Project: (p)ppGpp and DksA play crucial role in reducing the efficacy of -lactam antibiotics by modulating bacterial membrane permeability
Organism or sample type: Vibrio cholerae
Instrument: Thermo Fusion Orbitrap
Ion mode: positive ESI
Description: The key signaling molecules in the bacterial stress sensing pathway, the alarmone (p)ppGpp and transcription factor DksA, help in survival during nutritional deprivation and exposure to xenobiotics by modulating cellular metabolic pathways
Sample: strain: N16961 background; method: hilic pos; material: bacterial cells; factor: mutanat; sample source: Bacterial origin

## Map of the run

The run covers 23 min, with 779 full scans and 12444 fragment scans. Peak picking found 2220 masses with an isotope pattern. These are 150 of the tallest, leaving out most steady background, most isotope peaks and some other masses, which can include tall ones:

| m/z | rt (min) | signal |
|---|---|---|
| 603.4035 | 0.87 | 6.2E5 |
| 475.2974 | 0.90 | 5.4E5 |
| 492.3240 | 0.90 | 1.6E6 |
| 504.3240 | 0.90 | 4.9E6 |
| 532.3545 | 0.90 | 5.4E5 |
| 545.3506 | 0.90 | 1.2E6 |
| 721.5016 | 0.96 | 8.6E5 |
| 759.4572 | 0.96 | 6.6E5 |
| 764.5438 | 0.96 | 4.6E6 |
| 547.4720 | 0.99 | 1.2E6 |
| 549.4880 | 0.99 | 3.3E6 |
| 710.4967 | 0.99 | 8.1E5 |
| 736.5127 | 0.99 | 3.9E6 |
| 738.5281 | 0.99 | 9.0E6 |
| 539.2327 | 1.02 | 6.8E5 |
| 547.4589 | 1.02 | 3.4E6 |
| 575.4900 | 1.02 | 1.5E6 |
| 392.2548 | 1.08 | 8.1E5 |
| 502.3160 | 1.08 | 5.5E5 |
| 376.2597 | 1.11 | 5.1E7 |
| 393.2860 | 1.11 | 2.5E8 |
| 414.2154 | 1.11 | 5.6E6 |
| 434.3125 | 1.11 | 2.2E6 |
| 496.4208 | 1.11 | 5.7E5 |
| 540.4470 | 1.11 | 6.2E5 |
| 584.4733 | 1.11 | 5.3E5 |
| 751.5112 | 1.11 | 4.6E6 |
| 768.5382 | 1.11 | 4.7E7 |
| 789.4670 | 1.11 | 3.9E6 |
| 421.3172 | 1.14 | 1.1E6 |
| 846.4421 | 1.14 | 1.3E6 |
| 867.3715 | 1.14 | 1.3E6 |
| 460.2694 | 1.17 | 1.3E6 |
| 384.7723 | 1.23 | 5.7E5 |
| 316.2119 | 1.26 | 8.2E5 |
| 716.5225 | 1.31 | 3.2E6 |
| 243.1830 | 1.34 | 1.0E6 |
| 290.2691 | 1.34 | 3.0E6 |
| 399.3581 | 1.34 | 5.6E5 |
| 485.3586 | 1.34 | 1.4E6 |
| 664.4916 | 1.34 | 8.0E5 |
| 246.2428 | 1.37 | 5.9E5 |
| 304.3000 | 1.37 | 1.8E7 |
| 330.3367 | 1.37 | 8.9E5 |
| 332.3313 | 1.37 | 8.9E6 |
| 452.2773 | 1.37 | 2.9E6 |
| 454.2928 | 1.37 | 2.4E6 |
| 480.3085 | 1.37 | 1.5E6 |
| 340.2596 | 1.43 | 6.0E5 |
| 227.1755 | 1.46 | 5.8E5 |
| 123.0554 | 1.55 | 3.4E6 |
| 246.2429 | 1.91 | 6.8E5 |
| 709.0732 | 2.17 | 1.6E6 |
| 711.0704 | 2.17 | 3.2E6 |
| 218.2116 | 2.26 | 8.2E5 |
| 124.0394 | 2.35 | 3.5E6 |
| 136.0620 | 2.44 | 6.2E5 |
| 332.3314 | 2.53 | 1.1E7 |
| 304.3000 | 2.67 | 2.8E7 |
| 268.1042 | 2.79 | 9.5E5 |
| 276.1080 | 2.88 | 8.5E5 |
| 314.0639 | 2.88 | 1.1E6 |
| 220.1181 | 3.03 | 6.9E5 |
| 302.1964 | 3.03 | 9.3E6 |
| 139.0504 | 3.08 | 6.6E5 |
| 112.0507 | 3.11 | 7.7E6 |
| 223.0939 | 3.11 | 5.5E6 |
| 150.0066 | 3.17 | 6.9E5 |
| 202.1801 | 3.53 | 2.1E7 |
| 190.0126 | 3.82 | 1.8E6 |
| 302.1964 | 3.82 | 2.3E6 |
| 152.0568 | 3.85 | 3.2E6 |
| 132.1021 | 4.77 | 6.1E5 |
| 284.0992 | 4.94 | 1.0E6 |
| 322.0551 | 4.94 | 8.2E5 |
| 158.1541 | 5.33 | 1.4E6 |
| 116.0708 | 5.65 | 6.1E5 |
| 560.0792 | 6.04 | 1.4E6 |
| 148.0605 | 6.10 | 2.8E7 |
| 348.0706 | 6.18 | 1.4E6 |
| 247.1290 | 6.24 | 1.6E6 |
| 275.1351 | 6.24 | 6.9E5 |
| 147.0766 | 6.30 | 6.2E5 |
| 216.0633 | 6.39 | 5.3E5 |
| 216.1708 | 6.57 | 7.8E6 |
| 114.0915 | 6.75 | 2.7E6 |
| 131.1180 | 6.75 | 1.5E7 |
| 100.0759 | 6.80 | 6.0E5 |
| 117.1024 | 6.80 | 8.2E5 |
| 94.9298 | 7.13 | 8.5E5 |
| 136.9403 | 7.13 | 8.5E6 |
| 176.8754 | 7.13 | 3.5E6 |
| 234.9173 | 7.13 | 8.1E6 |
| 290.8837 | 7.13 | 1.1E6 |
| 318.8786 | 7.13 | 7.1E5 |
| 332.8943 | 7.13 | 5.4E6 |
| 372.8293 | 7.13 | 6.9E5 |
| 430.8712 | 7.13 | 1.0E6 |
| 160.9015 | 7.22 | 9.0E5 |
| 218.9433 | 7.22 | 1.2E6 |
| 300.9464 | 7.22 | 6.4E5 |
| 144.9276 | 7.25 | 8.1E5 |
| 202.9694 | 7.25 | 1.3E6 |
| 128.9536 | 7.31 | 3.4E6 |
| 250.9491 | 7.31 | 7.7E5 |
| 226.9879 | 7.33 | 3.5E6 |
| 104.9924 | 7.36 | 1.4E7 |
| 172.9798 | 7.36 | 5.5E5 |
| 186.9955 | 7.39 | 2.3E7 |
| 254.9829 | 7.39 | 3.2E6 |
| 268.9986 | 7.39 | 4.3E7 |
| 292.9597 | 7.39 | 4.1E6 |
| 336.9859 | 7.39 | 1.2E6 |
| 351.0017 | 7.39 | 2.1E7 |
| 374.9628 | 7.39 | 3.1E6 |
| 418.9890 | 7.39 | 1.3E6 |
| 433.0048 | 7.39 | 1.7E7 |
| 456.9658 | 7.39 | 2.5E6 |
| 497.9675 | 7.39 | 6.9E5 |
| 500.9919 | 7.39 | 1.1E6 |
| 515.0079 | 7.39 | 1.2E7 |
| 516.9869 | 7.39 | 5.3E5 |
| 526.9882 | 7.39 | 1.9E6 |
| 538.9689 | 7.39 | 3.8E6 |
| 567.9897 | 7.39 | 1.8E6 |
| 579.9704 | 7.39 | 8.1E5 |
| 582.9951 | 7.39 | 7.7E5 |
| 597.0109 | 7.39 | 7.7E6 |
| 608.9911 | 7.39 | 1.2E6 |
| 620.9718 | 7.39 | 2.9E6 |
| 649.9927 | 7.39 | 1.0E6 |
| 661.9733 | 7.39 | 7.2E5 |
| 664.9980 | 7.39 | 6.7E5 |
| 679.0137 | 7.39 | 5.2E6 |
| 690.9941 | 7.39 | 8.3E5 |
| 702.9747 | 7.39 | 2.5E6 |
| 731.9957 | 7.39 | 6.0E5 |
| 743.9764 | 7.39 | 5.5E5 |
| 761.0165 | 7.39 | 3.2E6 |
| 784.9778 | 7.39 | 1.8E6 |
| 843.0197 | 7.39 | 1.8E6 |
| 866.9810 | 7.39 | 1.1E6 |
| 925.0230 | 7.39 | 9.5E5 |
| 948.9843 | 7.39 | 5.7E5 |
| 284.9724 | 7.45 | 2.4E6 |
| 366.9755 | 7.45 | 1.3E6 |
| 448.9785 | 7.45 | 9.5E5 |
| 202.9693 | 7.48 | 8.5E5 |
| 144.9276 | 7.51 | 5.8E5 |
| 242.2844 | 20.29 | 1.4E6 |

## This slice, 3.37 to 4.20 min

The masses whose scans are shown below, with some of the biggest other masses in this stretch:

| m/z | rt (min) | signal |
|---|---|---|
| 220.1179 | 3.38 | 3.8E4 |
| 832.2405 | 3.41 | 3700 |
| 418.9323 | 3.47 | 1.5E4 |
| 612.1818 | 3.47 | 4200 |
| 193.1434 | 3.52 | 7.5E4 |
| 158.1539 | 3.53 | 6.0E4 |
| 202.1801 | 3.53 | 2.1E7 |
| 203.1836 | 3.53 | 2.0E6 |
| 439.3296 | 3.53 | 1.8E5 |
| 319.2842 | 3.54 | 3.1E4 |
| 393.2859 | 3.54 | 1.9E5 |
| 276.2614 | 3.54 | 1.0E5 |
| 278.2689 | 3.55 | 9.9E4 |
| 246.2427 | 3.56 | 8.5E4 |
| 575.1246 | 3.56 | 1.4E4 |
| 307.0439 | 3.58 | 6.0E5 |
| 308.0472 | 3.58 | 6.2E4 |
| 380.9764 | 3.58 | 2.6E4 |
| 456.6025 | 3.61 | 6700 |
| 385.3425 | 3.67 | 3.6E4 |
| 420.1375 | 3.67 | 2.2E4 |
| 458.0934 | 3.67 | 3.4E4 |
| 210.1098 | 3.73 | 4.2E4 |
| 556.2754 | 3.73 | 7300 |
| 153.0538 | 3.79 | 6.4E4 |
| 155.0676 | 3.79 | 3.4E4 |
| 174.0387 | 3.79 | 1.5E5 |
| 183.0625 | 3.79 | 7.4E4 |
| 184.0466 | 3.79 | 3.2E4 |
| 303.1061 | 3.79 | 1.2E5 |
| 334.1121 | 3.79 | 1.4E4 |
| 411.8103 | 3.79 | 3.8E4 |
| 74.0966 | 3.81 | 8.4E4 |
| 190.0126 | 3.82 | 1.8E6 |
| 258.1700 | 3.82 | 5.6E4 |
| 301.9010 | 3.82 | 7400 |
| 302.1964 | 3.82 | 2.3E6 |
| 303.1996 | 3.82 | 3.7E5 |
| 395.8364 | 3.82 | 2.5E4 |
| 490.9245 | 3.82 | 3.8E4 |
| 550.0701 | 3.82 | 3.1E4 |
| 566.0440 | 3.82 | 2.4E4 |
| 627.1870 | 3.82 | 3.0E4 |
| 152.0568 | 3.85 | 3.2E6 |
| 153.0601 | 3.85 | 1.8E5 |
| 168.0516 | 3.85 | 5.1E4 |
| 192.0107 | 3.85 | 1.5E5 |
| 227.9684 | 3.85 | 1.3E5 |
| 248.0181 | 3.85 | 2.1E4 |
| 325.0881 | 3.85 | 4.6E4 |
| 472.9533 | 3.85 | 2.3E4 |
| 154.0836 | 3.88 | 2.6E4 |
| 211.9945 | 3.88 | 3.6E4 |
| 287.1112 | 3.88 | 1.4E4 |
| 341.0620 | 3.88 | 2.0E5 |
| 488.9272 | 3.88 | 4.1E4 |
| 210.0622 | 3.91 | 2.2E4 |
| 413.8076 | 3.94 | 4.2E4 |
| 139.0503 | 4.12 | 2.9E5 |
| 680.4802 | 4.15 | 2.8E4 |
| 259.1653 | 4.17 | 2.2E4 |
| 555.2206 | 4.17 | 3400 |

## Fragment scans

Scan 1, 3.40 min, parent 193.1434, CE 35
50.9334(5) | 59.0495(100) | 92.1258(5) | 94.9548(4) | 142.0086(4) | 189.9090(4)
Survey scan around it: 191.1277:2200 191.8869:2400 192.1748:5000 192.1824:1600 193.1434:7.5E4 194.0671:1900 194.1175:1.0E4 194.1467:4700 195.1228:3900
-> Best ion formula, uncertain: C9H21O4+.
Peaks:
  59.0495 = C3H7O+

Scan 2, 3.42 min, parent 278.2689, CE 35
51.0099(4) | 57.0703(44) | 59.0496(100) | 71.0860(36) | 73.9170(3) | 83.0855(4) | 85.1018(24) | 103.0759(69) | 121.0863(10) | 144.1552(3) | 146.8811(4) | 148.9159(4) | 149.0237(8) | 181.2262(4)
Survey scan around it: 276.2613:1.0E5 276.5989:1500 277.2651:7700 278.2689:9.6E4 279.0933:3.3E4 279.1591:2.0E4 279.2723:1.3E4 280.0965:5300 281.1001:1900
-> Tentatively 1-[2-(2-methoxyethoxy)ethoxy]decane, CCCCCCCCCCOCCOCCOC or a related isomer (C15H32O3, [M+NH4]+). Likely class: Organooxygen compounds.
Peaks:
  57.0703 = C4H9+
  59.0496 = C3H7O+
  71.0860 = C5H11+
  85.1018 = C6H13+
  103.0759 = C5H11O2+
  121.0863 = C5H13O3+

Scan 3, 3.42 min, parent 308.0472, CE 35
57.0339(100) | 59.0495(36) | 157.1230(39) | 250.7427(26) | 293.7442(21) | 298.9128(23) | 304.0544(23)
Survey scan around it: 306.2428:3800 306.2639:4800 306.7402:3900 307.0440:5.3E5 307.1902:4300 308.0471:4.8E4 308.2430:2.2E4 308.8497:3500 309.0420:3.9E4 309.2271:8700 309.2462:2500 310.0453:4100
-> Tentatively Inosine, O=c1nc[nH]c2c1ncn2C1OC(CO)C(O)C1O or a related isomer (C10H12N4O5, [M+K]+). The selected precursor is its M+1 isotope peak.

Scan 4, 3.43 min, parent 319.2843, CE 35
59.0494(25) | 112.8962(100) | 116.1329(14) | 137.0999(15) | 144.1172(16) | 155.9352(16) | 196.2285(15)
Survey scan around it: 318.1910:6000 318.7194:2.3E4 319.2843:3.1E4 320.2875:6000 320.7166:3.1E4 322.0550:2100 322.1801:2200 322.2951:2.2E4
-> Best ion formula, uncertain: C18H39O4+. Another ion of the same compound would help confirm this. Some main peaks are unassigned, so the spectrum may be mixed.

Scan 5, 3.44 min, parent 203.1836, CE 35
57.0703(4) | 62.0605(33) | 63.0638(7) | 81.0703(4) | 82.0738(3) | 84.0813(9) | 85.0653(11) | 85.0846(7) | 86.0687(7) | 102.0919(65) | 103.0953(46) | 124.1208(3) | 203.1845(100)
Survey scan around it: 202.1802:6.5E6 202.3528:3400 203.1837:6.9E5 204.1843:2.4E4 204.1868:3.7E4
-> The ion is C11H24NO2+. Likely class: Piperidines. The selected precursor is its M+1 isotope peak.

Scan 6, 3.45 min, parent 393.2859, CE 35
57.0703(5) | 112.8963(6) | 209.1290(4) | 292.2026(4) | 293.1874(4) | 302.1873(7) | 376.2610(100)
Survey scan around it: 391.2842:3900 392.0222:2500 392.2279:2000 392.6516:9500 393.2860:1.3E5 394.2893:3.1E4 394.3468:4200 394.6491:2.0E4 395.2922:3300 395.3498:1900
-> Tentatively CC(C)(C)C(=O)Nc1cc(NC(=O)C(C)(C)C)cc(NC(=O)C(C)(C)C)c1 or a related isomer (C21H33N3O3, [M+NH4]+). Likely class: Benzene and substituted derivatives.
Peaks:
  57.0703 = C4H9+
  209.1290 = C11H17N2O2+
  376.2610 = C21H34N3O3+ (loss of NH3)
Ranked candidates for C21H33N3O3 [M+NH4]+:
  CC(C)(C)C(=O)Nc1cc(NC(=O)C(C)(C)C)cc(NC(=O)C(C)(C)C)c1: 0.36
  not listed: 0.64

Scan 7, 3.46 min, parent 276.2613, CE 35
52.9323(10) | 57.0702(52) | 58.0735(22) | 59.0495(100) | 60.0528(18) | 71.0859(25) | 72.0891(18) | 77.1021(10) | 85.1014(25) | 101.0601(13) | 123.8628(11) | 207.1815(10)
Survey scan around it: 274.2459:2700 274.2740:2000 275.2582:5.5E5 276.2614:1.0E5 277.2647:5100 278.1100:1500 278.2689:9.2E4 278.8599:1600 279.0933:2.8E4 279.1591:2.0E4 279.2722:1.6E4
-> C16H35O3+; most likely C16H34O3 as [M+H]+. No structure assigned. The selected precursor is its M+1 isotope peak.

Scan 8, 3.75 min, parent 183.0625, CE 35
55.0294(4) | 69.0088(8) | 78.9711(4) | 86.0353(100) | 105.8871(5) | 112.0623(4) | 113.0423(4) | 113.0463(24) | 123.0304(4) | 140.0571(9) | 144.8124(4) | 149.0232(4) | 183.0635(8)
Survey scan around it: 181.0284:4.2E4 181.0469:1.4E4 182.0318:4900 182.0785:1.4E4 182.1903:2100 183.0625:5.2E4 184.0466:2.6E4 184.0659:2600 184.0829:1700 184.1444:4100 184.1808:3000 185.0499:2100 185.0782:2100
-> C5H7N6O2+; most likely C5H6N6O2 as [M+H]+. No structure assigned.
Peaks:
  55.0294 = C2H3N2+
  69.0088 = C2HN2O+
  183.0635 = C5H7N6O2+ (precursor)

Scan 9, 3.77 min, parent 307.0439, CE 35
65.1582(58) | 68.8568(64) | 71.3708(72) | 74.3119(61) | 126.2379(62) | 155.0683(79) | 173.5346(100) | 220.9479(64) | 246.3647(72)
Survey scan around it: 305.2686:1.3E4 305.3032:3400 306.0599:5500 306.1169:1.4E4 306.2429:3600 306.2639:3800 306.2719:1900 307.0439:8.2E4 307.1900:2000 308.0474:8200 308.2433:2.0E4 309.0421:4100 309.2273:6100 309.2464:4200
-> Best ion formula, uncertain: C10H12KN4O5+. This scan alone may not settle the call. Some main peaks are unassigned, so the spectrum may be mixed.

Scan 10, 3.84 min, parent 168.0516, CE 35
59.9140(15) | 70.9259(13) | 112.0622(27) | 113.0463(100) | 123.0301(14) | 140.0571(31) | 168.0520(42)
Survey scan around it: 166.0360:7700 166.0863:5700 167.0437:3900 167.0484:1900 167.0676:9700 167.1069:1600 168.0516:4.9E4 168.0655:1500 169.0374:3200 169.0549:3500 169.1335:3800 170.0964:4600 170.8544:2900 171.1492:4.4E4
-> The ion is C5H6N5O2+.
Peaks:
  123.0301 = C4H3N4O+ (loss of CH3NO)
  168.0520 = C5H6N5O2+ (precursor)

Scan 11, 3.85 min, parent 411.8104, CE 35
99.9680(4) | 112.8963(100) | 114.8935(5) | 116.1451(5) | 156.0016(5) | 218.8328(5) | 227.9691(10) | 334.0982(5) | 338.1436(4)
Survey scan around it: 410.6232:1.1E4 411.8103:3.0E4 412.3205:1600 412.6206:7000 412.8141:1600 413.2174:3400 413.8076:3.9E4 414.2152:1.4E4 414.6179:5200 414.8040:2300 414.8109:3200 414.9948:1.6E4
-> Likely inorganic or metal-containing ion.

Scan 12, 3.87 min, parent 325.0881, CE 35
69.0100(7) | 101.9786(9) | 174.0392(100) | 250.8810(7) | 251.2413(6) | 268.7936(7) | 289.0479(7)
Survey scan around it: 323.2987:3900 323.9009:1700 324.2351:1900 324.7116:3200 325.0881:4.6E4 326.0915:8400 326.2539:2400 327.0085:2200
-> [2M+Na]+ of C5H5N5O, probably guanine, Nc1nc(O)c2[nH]cnc2n1. Likely class: Imidazopyrimidines. Another ion of the same compound would help confirm this.
Peaks:
  174.0392 = C5H5N5NaO+

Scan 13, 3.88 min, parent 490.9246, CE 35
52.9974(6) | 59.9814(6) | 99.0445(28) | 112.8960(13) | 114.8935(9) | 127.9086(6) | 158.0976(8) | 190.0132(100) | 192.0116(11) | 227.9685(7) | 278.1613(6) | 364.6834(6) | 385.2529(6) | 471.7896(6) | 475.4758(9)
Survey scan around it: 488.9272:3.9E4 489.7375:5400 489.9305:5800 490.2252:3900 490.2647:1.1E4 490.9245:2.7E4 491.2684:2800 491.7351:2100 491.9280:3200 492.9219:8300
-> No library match. Formula: undetermined.

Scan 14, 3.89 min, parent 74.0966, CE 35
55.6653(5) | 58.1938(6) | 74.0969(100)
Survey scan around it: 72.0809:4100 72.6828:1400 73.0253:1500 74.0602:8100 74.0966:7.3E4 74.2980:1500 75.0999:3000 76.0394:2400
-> Best ion formula, uncertain: C4H12N+. This scan alone may not settle the call.

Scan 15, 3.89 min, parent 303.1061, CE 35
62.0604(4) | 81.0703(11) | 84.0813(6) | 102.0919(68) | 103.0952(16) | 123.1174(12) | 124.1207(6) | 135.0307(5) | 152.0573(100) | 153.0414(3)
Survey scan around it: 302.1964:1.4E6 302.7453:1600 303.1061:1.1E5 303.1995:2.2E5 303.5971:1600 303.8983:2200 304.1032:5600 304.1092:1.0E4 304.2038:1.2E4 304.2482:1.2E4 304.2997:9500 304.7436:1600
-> Appears at about the same time as scan 12, and together they fit one molecule, C5H5N5O, as [2M+Na]+ there and [2M+H]+ here. [2M+H]+ of C5H5N5O, probably guanine, Nc1nc(O)c2[nH]cnc2n1. Likely class: Imidazopyrimidines. Another ion of the same compound would help confirm this. The spectrum may be mixed.
Peaks:
  135.0307 = C5H3N4O+ from *c1nc(O)c2[nH]cnc2n1
  152.0573 = C5H6N5O+

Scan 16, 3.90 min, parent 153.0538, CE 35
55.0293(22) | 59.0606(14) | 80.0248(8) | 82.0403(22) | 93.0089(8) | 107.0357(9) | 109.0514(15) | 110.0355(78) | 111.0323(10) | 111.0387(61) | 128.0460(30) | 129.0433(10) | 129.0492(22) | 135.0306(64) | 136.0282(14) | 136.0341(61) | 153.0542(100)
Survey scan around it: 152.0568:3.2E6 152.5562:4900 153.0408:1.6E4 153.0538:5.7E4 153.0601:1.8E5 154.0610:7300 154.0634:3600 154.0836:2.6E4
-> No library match. Formula: undetermined. The spectrum may be mixed.

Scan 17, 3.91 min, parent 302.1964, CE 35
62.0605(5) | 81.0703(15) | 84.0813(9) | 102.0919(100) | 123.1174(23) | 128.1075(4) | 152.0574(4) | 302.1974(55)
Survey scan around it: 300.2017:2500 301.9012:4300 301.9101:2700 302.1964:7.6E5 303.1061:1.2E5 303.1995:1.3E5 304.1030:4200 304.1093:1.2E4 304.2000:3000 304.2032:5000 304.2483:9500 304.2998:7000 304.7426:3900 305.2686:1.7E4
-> Tentatively CC1(C)CC(OC(=O)CCC(=O)O)CC(C)(C)N1CCO (C15H27NO5, [M+H]+).
Peaks:
  62.0605 = C2H8NO+
  81.0703 = C6H9+
  84.0813 = C5H10N+
  102.0919 = C5H12NO+
  123.1174 = C9H15+
  302.1974 = C15H28NO5+ (precursor)
Ranked candidates for C15H27NO5 [M+H]+:
  CC1(C)CC(OC(=O)CCC(=O)O)CC(C)(C)N1CCO: 0.64
  CC1(C)CC(O)CC(C)(C)N1CCOC(=O)CCC(=O)O: 0.05
  CCON1C(C)(C)CC(OC(=O)CCC(=O)O)CC1(C)C: 0.04
  CC(O)N1C(C)(C)CC(OC(=O)CCC(=O)O)CC1(C)C: 0.03
  not listed: 0.24

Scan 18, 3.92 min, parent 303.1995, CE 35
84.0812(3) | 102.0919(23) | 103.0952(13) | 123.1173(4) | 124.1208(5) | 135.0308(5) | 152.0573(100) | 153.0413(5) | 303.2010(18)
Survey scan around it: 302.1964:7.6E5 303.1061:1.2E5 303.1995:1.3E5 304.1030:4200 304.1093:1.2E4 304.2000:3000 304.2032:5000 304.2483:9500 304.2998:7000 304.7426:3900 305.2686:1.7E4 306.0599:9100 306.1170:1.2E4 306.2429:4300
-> The ion is C15H28NO5+. The selected precursor is its M+1 isotope peak.

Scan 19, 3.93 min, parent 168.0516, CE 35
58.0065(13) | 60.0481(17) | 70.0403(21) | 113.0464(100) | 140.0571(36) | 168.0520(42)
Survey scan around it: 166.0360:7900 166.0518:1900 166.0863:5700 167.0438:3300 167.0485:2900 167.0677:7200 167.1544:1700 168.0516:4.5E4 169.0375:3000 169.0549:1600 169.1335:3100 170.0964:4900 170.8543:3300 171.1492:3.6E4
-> C5H6N5O2+; most likely C5H5N5O2 as [M+H]+. No structure assigned.

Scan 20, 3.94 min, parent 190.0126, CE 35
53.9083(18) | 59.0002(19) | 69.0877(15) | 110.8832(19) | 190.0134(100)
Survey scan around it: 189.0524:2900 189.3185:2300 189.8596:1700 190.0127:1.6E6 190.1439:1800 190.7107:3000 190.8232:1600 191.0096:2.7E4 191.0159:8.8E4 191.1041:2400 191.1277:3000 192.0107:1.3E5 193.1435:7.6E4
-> Comes out with scan 12, and the two masses fit one molecule, C5H5N5O, as [2M+Na]+ there and [M+K]+ here. The ion is then C5H5KN5O+.

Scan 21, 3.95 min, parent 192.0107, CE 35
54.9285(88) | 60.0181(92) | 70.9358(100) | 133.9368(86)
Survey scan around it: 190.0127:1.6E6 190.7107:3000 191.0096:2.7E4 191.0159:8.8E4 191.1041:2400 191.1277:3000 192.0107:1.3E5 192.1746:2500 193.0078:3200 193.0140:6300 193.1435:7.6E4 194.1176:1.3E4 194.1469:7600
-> Likely inorganic or metal-containing ion.

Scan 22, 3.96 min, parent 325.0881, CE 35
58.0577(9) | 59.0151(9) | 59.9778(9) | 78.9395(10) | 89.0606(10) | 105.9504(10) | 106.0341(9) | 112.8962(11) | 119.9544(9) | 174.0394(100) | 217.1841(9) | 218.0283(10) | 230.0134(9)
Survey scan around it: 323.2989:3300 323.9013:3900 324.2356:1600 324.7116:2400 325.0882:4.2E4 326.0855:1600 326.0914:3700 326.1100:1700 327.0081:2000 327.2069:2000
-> [2M+Na]+ of C5H5N5O, probably guanine, Nc1nc(O)c2[nH]cnc2n1. Likely class: Imidazopyrimidines. Another ion of the same compound would help confirm this.
Peaks:
  174.0394 = C5H5N5NaO+

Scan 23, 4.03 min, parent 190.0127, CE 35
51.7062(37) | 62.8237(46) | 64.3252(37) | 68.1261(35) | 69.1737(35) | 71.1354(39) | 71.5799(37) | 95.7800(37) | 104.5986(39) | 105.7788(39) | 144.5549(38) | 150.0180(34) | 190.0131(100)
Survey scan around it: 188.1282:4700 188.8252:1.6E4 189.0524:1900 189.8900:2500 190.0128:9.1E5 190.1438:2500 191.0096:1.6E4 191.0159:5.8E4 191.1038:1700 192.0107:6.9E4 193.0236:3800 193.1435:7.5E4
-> Appears at about the same time as scan 12, and the two masses fit one molecule, C5H5N5O, as [2M+Na]+ there and [M+K]+ here. That would make the ion C5H5KN5O+.

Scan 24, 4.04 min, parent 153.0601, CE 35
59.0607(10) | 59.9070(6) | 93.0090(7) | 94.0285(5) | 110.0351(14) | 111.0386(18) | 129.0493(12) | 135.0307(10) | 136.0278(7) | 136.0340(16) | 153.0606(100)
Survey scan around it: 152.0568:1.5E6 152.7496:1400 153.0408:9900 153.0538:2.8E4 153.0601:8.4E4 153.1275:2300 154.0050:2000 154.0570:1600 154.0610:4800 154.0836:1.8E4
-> The ion is C5H6N5O+. The selected precursor is its M+1 isotope peak.

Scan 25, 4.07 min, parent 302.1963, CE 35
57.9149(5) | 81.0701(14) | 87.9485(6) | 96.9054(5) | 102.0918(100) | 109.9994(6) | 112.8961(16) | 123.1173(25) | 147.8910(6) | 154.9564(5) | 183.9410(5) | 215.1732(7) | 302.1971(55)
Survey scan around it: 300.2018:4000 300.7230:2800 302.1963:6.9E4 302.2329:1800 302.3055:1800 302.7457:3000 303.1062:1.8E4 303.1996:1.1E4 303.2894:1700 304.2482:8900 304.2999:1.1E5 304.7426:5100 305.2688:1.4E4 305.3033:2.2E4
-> Best ion formula, uncertain: C15H28NO5+. This scan alone may not settle the call.
Peaks:
  81.0701 = C6H9+
  102.0918 = C5H12NO+
  123.1173 = C9H15+
  302.1971 = C15H28NO5+ (precursor)
Ranked candidates for C15H27NO5 [M+H]+:
  CC1(C)CC(OC(=O)CCC(=O)O)CC(C)(C)N1CCO: 0.14
  not listed: 0.86

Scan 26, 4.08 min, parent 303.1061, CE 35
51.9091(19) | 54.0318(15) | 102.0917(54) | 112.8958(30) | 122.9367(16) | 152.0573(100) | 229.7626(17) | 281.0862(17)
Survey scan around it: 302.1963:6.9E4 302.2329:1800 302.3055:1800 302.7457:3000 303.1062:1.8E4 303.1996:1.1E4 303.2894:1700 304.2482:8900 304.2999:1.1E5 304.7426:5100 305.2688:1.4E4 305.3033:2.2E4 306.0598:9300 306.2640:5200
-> This mass peaks at the same time as that of scan 12, and together they fit one molecule, C5H5N5O, as [2M+Na]+ there and [2M+H]+ here. The ion is then C10H11N10O2+.

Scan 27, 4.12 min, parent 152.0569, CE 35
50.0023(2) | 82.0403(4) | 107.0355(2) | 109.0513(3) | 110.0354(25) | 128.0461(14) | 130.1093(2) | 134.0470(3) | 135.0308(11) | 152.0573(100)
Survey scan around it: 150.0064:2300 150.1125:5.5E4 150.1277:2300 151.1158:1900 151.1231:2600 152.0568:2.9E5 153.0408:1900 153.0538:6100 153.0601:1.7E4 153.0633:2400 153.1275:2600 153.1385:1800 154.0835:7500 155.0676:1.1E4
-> This mass peaks at the same time as that of scan 12, and together they fit one molecule, C5H5N5O, as [2M+Na]+ there and [M+H]+ here. guanine, C5H5N5O, [M+H]+, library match (level 2). SMILES c12[nH]cnc1nc(N)[nH]c2=O A positional isomer or stereoisomer could give the same spectrum. Compound class: Organoheterocyclic compounds / Imidazopyrimidines.
Peaks:
  109.0513 = C4H5N4+ (loss of HNCO)
  110.0354 = C4H4N3O+ (loss of CH2N2)
  134.0470 = C5H4N5+ (loss of H2O)
  135.0308 = C5H3N4O+ (loss of NH3)
  152.0573 = C5H6N5O+ (precursor)

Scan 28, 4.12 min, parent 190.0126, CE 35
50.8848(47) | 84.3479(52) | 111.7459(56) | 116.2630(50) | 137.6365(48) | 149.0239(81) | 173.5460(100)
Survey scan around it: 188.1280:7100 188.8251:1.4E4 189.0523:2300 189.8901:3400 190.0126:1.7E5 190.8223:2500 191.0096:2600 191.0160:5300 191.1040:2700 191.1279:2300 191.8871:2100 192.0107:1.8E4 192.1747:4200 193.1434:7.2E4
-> This mass peaks at the same time as that of scan 12, and the two masses fit one molecule, C5H5N5O, as [2M+Na]+ there and [M+K]+ here. So this ion is probably C5H5KN5O+.

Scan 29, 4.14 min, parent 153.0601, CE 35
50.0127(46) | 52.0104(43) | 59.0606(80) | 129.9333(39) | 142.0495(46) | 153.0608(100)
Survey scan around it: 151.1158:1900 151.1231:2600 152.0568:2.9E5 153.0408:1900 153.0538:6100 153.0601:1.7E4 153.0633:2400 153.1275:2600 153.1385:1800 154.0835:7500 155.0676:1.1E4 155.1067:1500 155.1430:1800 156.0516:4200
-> Best ion formula, uncertain: C5H6N5O+. The selected precursor is its M+1 isotope peak.

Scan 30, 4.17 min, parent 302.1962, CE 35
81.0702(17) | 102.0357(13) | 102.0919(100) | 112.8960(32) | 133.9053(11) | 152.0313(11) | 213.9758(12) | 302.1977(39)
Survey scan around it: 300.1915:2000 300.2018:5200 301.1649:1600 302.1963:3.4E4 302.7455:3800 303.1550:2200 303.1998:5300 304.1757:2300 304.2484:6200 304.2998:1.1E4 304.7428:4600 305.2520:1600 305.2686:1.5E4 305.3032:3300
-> Best ion formula, uncertain: C15H28NO5+.
Peaks:
  81.0702 = C6H9+
  102.0919 = C5H12NO+
  302.1977 = C15H28NO5+ (precursor)

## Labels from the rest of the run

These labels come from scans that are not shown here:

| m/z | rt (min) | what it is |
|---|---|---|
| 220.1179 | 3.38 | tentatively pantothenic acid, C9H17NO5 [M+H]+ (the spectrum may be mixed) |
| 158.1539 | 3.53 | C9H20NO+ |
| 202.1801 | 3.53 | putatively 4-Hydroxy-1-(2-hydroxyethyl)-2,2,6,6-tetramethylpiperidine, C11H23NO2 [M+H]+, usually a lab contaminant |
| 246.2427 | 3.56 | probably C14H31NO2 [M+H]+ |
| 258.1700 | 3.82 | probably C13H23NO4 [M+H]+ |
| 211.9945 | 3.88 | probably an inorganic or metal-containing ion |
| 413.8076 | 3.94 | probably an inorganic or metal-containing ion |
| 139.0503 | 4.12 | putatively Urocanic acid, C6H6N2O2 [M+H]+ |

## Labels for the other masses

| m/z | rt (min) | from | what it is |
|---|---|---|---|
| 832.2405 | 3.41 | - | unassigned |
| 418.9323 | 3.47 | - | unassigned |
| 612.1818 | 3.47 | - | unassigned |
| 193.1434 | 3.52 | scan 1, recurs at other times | tentatively C9H21O4+ (perhaps background, or a peak's tail) |
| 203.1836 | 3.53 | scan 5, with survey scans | probably an isotope peak of 202.1801 |
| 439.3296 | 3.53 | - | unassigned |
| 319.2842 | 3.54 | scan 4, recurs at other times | tentatively C18H39O4+ (the spectrum may be mixed) (perhaps background, or a peak's tail) |
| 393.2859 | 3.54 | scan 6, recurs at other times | tentatively CC(C)(C)C(=O)Nc1cc(NC(=O)C(C)(C)C)cc(NC(=O)C(C)(C)C)c1 or an isomer, C21H33N3O3 [M+NH4]+, usually a lab contaminant (perhaps background, or a peak's tail) |
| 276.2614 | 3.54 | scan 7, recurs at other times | perhaps an isotope peak of C16H35O3+ (perhaps background, or a peak's tail) |
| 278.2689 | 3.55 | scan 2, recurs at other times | tentatively 1-[2-(2-methoxyethoxy)ethoxy]decane or an isomer, C15H32O3 [M+NH4]+, usually a lab contaminant (perhaps background, or a peak's tail) |
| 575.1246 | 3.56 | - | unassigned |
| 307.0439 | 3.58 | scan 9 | tentatively C10H12KN4O5+ (the spectrum may be mixed) |
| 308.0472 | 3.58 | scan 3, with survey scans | probably an isotope peak of 307.0439 |
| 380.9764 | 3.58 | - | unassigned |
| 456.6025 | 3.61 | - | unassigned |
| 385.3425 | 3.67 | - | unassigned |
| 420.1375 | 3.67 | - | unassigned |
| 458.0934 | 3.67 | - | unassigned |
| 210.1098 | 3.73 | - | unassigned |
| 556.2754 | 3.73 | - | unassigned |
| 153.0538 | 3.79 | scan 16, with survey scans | probably an isotope peak of 152.0568 |
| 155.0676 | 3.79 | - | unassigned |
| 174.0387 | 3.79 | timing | probably [M+Na]+ of the molecule that gives 152.0568 (putatively guanine) |
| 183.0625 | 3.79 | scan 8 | probably C5H6N6O2 [M+H]+ |
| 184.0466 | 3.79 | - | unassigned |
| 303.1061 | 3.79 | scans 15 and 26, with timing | probably [2M+H]+ of the molecule that gives 152.0568 (putatively guanine) |
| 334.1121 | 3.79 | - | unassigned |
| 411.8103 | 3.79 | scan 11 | probably an inorganic or metal-containing ion |
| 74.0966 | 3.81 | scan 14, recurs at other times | tentatively C4H12N+ (perhaps background, or a peak's tail) |
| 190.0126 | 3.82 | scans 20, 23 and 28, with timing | probably [M+K]+ of the molecule that gives 152.0568 (putatively guanine) |
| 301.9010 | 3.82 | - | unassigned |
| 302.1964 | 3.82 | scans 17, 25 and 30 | tentatively CC1(C)CC(OC(=O)CCC(=O)O)CC(C)(C)N1CCO, C15H27NO5 [M+H]+, usually a lab contaminant |
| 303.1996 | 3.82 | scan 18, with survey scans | probably an isotope peak of 302.1964 |
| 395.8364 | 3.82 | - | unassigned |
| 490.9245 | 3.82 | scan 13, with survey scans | probably an isotope peak of 488.9272 |
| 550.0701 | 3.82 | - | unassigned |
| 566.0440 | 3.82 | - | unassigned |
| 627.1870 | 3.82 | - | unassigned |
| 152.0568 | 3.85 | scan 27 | putatively guanine, C5H5N5O [M+H]+ |
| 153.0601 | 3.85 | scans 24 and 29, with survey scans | probably an isotope peak of 152.0568 |
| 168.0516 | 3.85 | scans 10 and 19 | probably C5H5N5O2 [M+H]+ |
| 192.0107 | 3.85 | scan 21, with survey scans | probably an isotope peak of 190.0126 |
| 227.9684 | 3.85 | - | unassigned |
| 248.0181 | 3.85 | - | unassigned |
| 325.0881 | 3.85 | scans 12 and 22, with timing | probably [2M+Na]+ of the molecule that gives 152.0568 (putatively guanine) |
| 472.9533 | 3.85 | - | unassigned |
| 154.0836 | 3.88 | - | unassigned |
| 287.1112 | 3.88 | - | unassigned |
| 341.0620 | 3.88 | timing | probably [2M+K]+ of the molecule that gives 152.0568 (putatively guanine) |
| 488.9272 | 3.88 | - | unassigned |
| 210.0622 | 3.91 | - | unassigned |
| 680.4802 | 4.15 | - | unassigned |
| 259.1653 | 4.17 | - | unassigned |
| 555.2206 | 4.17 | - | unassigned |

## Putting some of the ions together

- At 3.85 min, 6 masses probably come from one molecule, putatively guanine (C5H5N5O): 152.0568 [M+H]+, 174.0387 [M+Na]+, 190.0126 [M+K]+, 303.1061 [2M+H]+, 325.0881 [2M+Na]+ and 341.0620 [2M+K]+.